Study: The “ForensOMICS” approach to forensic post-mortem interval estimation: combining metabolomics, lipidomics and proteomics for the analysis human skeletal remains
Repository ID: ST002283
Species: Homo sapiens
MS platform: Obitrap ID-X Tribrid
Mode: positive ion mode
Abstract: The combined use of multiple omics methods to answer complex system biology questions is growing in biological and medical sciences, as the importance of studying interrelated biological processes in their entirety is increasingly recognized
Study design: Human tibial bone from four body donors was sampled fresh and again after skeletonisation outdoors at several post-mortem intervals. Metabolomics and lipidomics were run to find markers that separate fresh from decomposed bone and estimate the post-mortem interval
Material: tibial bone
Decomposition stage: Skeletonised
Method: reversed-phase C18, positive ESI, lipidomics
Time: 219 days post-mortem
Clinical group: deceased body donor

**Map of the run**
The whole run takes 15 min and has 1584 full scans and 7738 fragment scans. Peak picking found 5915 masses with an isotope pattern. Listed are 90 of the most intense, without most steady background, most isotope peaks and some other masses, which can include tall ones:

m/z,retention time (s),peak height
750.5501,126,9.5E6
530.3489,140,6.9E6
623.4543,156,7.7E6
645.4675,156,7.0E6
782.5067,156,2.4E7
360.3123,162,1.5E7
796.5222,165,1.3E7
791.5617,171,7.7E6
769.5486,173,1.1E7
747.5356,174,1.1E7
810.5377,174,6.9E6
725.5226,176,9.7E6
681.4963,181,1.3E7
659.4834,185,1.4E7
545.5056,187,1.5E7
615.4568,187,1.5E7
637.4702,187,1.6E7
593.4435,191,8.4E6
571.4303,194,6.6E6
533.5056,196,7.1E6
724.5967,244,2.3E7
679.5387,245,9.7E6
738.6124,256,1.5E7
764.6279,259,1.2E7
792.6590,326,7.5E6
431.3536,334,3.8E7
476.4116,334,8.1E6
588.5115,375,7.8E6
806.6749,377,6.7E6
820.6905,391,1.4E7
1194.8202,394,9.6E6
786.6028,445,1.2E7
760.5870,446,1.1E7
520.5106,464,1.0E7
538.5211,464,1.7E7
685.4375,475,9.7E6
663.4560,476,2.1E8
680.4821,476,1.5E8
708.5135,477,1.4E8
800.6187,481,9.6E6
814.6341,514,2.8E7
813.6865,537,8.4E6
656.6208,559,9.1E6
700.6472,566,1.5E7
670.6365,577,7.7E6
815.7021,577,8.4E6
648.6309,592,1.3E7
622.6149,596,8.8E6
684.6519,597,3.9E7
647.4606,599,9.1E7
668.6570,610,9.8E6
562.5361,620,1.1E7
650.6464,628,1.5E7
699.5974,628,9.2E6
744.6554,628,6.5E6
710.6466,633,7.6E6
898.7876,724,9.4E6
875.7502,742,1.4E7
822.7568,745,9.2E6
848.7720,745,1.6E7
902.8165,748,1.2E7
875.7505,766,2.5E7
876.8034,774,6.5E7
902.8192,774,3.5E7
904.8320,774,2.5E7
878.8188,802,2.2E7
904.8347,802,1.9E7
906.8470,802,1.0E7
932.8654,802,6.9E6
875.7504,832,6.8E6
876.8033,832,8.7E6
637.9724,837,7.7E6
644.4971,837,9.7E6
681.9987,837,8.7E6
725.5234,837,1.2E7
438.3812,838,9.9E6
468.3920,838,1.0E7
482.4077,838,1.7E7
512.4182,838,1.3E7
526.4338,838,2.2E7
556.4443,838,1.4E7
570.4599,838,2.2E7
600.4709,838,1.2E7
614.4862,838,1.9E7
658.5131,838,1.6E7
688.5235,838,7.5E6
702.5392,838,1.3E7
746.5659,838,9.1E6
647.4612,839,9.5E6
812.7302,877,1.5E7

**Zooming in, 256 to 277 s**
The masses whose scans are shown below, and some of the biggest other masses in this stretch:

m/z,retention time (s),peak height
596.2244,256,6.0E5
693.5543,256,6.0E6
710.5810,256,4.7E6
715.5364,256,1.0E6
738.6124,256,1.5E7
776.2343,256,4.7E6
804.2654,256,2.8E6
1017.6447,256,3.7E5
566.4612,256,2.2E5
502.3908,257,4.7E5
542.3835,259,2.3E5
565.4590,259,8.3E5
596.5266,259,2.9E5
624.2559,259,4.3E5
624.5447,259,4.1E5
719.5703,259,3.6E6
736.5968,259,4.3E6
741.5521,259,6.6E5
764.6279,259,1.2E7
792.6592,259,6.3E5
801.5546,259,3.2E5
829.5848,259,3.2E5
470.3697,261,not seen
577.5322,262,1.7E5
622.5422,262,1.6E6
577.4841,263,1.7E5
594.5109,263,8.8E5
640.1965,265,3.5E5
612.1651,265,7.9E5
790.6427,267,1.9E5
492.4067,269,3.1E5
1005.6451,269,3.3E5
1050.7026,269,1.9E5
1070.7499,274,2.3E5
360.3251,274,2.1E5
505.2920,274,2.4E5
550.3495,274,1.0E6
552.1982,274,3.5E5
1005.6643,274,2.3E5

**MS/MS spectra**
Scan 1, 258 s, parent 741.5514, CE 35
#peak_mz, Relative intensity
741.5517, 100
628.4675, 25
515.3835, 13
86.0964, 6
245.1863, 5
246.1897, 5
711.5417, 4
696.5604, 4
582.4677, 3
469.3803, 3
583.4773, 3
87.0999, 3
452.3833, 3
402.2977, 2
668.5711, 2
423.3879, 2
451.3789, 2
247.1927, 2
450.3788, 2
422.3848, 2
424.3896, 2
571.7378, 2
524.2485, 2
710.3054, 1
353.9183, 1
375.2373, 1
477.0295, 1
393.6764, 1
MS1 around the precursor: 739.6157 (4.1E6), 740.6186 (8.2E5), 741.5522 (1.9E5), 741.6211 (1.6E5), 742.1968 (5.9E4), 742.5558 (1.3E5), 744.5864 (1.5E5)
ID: By mass alone: 86.0964 C5H12N+. Commonly read as 86.0964 (leucine or isoleucine immonium), though other structures fit. The spectrum may be mixed.

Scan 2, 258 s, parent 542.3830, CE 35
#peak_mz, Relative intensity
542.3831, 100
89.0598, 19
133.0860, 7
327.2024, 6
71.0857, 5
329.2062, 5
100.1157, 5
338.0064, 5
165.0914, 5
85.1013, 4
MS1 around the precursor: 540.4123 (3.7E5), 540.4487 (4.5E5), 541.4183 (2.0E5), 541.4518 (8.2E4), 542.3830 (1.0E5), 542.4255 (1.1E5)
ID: Tentative composition C26H57NO8P+. This ion alone may not settle the call. The spectrum may be mixed.
Peak formulas, by exact mass:
  542.3831 C26H57NO8P+ precursor
  165.0914 C10H13O2+
  89.0598 C4H9O2+
  85.1013 C6H13+
  71.0857 C5H11+

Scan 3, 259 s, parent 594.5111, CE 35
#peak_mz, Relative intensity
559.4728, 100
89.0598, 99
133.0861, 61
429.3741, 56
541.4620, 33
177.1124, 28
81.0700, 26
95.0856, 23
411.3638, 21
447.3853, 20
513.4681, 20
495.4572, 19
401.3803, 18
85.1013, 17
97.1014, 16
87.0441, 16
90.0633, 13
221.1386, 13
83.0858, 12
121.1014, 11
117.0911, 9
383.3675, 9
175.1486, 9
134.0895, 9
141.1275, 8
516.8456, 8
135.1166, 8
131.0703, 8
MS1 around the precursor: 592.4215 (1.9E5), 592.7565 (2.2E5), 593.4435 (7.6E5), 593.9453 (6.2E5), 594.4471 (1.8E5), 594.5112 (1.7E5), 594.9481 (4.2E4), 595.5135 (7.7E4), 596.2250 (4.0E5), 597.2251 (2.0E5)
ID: C36H68NO5+; most likely C36H64O5 as [M+NH4]+. No structure assigned.
Peak formulas, by exact mass:
  559.4728 C36H63O4+ (loss of H2O + NH3)
  541.4620 C36H61O3+ (loss of 2 H2O + NH3)
  513.4681 C35H61O2+
  495.4572 C35H59O+
  447.3853 C29H51O3+
  175.1486 C13H19+
  141.1275 C9H17O+
  135.1166 C10H15+
  131.0703 C6H11O3+
  121.1014 C9H13+
  117.0911 C6H13O2+
  97.1014 C7H13+
  95.0856 C7H11+
  87.0441 C4H7O2+
  85.1013 C6H13+
  83.0858 C6H11+
  81.0700 C6H9+

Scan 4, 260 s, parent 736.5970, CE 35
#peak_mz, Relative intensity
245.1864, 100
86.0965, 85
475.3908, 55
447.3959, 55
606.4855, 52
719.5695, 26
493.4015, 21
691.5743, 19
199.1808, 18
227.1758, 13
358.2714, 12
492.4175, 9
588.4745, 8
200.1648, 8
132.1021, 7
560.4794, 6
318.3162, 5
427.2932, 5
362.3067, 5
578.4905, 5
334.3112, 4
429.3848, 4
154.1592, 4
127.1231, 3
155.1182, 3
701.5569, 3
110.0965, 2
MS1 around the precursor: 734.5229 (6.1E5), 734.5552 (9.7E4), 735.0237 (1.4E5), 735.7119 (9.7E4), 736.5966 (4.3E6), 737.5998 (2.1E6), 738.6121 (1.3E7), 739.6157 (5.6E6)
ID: Neutral losses: NH3 to 719.5695, CH3NO to 691.5743. By mass alone: 132.1021 C6H14NO2+, 86.0965 C5H12N+.

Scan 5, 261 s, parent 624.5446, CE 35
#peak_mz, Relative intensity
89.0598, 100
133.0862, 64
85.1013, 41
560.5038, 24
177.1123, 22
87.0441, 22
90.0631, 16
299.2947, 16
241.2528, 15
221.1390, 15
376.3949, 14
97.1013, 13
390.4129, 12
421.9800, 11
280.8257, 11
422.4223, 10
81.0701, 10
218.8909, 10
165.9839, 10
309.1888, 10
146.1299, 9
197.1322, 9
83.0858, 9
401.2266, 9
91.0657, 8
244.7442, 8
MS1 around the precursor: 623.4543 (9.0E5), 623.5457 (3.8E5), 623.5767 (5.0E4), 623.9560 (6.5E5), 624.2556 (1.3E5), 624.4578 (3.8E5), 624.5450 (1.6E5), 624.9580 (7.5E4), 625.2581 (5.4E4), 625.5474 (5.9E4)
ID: C34H74NO8+; most likely C34H70O8 as [M+NH4]+. No structure assigned. The spectrum may be mixed.
Peak formulas, by exact mass:
  299.2947 C19H39O2+
  241.2528 C16H33O+
  197.1322 C15H17+
  97.1013 C7H13+
  87.0441 C4H7O2+
  85.1013 C6H13+
  83.0858 C6H11+
  81.0701 C6H9+

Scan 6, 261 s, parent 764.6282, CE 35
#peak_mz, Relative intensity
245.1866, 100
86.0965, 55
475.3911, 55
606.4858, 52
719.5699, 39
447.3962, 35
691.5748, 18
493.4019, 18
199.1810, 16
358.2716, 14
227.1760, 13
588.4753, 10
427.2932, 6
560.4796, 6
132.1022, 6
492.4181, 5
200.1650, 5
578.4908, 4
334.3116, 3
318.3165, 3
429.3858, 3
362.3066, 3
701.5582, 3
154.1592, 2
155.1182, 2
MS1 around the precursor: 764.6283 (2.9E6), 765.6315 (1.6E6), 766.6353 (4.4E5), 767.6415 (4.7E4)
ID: Neutral losses: C2H7N to 719.5699. By mass alone: 132.1022 C6H14NO2+, 86.0965 C5H12N+. Commonly read as 86.0965 (leucine or isoleucine immonium), though other structures fit.

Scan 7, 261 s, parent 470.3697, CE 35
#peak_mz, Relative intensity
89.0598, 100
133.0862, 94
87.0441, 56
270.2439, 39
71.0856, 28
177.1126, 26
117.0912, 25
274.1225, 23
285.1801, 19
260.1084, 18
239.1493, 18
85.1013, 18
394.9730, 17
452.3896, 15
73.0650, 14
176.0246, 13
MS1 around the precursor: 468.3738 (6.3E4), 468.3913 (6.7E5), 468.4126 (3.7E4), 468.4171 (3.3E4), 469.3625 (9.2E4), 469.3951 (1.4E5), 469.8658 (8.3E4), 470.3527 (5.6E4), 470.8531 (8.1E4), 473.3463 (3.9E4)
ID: Tentative composition C23H52NO8+.
Peak formulas, by exact mass:
  239.1493 C10H23O6+
  177.1126 C8H17O4+
  117.0912 C6H13O2+
  89.0598 C4H9O2+
  87.0441 C4H7O2+
  85.1013 C6H13+
  73.0650 C4H9O+
  71.0856 C5H11+
Structure candidates for C23H48O8 [M+NH4]+, most likely first:
  0.28 CCCCCCCCCOCCOCCOCCOCCOCCOCCOCCO
  0.72 other

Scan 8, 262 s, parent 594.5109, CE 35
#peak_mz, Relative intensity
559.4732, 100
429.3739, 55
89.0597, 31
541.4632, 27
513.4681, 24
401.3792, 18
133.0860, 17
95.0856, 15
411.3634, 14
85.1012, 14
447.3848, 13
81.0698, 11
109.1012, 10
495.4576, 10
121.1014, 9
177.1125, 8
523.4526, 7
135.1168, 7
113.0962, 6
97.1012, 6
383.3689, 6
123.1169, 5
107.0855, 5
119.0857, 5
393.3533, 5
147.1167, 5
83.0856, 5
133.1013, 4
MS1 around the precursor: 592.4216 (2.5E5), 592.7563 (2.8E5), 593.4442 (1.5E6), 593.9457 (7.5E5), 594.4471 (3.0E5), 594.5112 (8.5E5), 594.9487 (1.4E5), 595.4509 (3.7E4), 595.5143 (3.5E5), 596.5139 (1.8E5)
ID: C36H68NO5+; most likely C36H64O5 as [M+NH4]+. No structure assigned.
Peak formulas, by exact mass:
  559.4732 C36H63O4+ (loss of H2O + NH3)
  541.4632 C36H61O3+ (loss of 2 H2O + NH3)
  523.4526 C36H59O2+
  513.4681 C35H61O2+
  495.4576 C35H59O+
  447.3848 C29H51O3+
  401.3792 C28H49O+
  147.1167 C11H15+
  135.1168 C10H15+
  123.1169 C9H15+
  121.1014 C9H13+
  119.0857 C9H11+
  113.0962 C7H13O+
  109.1012 C8H13+
  107.0855 C8H11+
  97.1012 C7H13+
  95.0856 C7H11+
  85.1012 C6H13+
  83.0856 C6H11+
  81.0698 C6H9+

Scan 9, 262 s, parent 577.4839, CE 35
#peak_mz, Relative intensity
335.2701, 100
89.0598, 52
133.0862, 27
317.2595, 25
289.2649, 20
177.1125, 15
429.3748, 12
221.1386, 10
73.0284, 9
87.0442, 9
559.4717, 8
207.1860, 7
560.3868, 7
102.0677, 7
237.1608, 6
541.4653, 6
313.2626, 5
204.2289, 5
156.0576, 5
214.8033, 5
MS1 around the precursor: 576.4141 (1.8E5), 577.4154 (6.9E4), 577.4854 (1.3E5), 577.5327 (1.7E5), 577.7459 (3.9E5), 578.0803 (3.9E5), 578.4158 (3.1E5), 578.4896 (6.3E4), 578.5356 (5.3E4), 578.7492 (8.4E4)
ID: Tentative composition C36H65O5+. This ion alone may not settle the call. The spectrum may be mixed.

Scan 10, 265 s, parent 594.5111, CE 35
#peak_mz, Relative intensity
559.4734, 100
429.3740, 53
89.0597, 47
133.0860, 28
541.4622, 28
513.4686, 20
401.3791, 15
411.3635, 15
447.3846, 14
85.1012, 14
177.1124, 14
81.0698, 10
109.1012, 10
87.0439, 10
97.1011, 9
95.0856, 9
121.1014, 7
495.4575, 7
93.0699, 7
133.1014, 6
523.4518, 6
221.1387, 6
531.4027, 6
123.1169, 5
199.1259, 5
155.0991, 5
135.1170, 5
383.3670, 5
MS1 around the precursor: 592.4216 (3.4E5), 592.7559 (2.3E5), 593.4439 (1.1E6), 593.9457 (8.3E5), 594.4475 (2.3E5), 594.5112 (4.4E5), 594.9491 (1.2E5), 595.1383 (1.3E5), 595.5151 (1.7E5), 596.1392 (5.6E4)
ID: C36H68NO5+; most likely C36H64O5 as [M+NH4]+. No structure assigned.
Peak formulas, by exact mass:
  559.4734 C36H63O4+ (loss of H2O + NH3)
  541.4622 C36H61O3+ (loss of 2 H2O + NH3)
  523.4518 C36H59O2+
  513.4686 C35H61O2+
  495.4575 C35H59O+
  447.3846 C29H51O3+
  401.3791 C28H49O+
  135.1170 C10H15+
  123.1169 C9H15+
  121.1014 C9H13+
  109.1012 C8H13+
  97.1011 C7H13+
  95.0856 C7H11+
  93.0699 C7H9+
  87.0439 C4H7O2+
  85.1012 C6H13+
  81.0698 C6H9+

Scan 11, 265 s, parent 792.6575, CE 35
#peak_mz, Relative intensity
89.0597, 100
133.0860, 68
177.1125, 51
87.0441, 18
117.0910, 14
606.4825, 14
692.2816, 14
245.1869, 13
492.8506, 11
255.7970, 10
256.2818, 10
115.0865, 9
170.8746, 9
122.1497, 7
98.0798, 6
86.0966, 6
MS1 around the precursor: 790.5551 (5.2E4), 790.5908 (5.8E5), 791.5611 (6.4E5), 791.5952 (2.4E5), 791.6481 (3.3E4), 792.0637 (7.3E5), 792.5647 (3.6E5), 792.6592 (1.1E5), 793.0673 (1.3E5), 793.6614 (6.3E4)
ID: By mass alone: 117.0910 C6H13O2+, 115.0865 C5H11N2O+, 89.0597 C4H9O2+, 87.0441 C4H7O2+, 86.0966 C5H12N+. Commonly read as 89.0597 (polyethylene glycol unit), though other structures fit. The spectrum may be mixed.

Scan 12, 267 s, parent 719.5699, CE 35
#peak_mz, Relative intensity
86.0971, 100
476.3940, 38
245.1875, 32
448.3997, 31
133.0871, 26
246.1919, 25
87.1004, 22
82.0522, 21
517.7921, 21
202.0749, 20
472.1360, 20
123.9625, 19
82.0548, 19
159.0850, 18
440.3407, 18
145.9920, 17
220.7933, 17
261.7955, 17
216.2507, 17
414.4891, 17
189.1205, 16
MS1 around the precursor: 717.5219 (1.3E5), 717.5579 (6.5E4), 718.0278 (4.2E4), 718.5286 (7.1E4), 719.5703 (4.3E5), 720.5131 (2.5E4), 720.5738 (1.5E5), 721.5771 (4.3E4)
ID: Tentative composition C39H80N2O7P+. This scan alone may not settle the call.

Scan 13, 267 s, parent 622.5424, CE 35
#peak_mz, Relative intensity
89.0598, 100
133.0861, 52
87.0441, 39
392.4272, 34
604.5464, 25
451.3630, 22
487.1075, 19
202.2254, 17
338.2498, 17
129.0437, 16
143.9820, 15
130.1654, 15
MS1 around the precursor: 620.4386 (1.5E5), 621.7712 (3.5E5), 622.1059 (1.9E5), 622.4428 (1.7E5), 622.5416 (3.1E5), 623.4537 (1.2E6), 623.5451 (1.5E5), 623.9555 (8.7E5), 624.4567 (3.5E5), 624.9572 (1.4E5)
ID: By mass alone: 89.0598 C4H9O2+, 87.0441 C4H7O2+. Commonly read as 89.0598 (polyethylene glycol unit), though other structures fit. The spectrum may be mixed.

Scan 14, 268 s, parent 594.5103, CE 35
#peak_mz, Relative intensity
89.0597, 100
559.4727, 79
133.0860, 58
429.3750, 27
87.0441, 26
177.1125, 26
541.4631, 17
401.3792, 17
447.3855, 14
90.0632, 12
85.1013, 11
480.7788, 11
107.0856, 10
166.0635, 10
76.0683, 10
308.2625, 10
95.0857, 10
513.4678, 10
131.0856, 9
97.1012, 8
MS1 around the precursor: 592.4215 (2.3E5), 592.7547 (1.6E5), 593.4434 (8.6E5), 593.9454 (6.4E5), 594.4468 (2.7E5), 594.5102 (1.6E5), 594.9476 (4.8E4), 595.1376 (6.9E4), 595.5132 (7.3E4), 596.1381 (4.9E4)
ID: C36H68NO5+; most likely C36H64O5 as [M+NH4]+. No structure assigned.
Peak formulas, by exact mass:
  559.4727 C36H63O4+ (loss of H2O + NH3)
  541.4631 C36H61O3+ (loss of 2 H2O + NH3)
  513.4678 C35H61O2+
  401.3792 C28H49O+
  166.0635 C9H10O3+•
  131.0856 C10H11+
  107.0856 C8H11+
  97.1012 C7H13+
  95.0857 C7H11+
  87.0441 C4H7O2+
  85.1013 C6H13+

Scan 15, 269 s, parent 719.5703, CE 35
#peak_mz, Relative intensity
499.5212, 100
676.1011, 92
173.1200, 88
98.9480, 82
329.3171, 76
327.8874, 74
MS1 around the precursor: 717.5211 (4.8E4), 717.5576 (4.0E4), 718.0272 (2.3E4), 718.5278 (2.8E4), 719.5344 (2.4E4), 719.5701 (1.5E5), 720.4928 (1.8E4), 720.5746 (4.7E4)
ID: Tentative composition C39H80N2O7P+.
Peak formulas, by exact mass:
  499.5212 C31H67N2O2+
  329.3171 C19H41N2O2+

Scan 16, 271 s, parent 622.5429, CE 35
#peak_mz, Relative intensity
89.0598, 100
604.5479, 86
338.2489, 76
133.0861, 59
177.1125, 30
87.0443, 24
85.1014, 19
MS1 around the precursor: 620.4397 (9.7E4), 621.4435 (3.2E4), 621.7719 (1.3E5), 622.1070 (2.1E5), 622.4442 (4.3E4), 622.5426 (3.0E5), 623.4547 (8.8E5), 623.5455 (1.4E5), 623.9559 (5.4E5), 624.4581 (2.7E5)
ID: By mass alone: 89.0598 C4H9O2+, 87.0443 C4H7O2+, 85.1014 C6H13+. Commonly read as 89.0598 (polyethylene glycol unit), though other structures fit.

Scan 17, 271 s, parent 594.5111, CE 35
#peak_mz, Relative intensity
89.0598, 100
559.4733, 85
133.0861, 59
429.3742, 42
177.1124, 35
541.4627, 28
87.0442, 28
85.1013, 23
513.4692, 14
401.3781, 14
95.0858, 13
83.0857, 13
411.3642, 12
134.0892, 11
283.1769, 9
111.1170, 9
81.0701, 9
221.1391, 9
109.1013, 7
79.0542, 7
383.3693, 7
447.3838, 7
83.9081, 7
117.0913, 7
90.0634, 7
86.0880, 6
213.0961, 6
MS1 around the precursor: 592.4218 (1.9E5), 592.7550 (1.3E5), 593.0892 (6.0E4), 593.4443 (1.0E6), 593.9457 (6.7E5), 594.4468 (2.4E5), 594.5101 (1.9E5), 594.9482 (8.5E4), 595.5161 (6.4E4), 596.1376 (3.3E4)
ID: C36H68NO5+; most likely C36H64O5 as [M+NH4]+. No structure assigned.
Peak formulas, by exact mass:
  559.4733 C36H63O4+ (loss of H2O + NH3)
  541.4627 C36H61O3+ (loss of 2 H2O + NH3)
  447.3838 C29H51O3+
  401.3781 C28H49O+
  117.0913 C6H13O2+
  111.1170 C8H15+
  109.1013 C8H13+
  95.0858 C7H11+
  87.0442 C4H7O2+
  85.1013 C6H13+
  83.0857 C6H11+
  81.0701 C6H9+
  79.0542 C6H7+

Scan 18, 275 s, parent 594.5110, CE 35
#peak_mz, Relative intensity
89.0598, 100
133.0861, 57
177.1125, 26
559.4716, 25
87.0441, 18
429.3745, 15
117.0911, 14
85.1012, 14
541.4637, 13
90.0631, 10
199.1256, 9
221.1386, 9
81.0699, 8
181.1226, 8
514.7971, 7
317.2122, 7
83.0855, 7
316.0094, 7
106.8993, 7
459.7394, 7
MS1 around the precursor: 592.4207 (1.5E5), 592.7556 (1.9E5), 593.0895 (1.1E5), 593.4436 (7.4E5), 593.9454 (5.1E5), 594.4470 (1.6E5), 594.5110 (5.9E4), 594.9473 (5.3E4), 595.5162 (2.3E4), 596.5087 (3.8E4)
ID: C36H68NO5+; most likely C36H64O5 as [M+NH4]+. No structure assigned.
Peak formulas, by exact mass:
  559.4716 C36H63O4+ (loss of H2O + NH3)
  541.4637 C36H61O3+ (loss of 2 H2O + NH3)
  317.2122 C20H29O3+
  181.1226 C11H17O2+
  117.0911 C6H13O2+
  87.0441 C4H7O2+
  85.1012 C6H13+
  83.0855 C6H11+
  81.0699 C6H9+

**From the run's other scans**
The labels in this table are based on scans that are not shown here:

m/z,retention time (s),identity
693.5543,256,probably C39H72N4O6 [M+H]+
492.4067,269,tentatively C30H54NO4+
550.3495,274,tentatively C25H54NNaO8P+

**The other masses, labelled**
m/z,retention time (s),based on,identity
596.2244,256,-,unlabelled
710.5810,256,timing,probably [M+NH4]+ of the molecule that gives 693.5543 (C39H72N4O6)
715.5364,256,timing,probably [M+Na]+ of the molecule that gives 693.5543 (C39H72N4O6)
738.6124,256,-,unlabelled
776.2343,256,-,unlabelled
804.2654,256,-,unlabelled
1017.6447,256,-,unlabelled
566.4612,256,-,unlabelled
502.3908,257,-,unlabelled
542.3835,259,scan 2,tentatively C26H57NO8P+ (the spectrum may be mixed)
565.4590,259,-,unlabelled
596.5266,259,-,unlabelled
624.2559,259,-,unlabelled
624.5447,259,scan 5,probably C34H70O8 [M+NH4]+ (the spectrum may be mixed)
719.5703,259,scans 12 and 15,"tentatively C39H80N2O7P+, which with 741.5521 and 736.5968 fits [M+H]+ of C39H79N2O7P"
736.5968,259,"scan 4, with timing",probably [M+NH4]+ of the molecule that gives 719.5703 (tentatively C39H79N2O7P)
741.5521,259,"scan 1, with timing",probably [M+Na]+ of the molecule that gives 719.5703 (tentatively C39H79N2O7P)
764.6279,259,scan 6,unlabelled
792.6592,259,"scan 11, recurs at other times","unlabelled (perhaps background, or a peak's tail)"
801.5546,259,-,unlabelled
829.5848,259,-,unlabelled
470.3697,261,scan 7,"tentatively C23H52NO8+ (not in the survey scan, so doubtful)"
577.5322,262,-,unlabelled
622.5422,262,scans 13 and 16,unlabelled
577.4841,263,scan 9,tentatively C36H65O5+ (the spectrum may be mixed)
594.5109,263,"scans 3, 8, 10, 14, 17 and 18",probably C36H64O5 [M+NH4]+
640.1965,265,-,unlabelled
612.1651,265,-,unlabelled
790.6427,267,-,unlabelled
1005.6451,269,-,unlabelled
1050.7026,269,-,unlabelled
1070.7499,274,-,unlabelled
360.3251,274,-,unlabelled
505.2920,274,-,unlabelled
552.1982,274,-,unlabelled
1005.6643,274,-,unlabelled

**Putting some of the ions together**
- At 256 s, 3 masses probably come from one molecule, C39H72N4O6: 693.5543 [M+H]+, 715.5364 [M+Na]+ and 710.5810 [M+NH4]+.
- At 259 s, 3 masses probably come from one molecule, C39H79N2O7P: 719.5703 [M+H]+, 741.5521 [M+Na]+ and 736.5968 [M+NH4]+.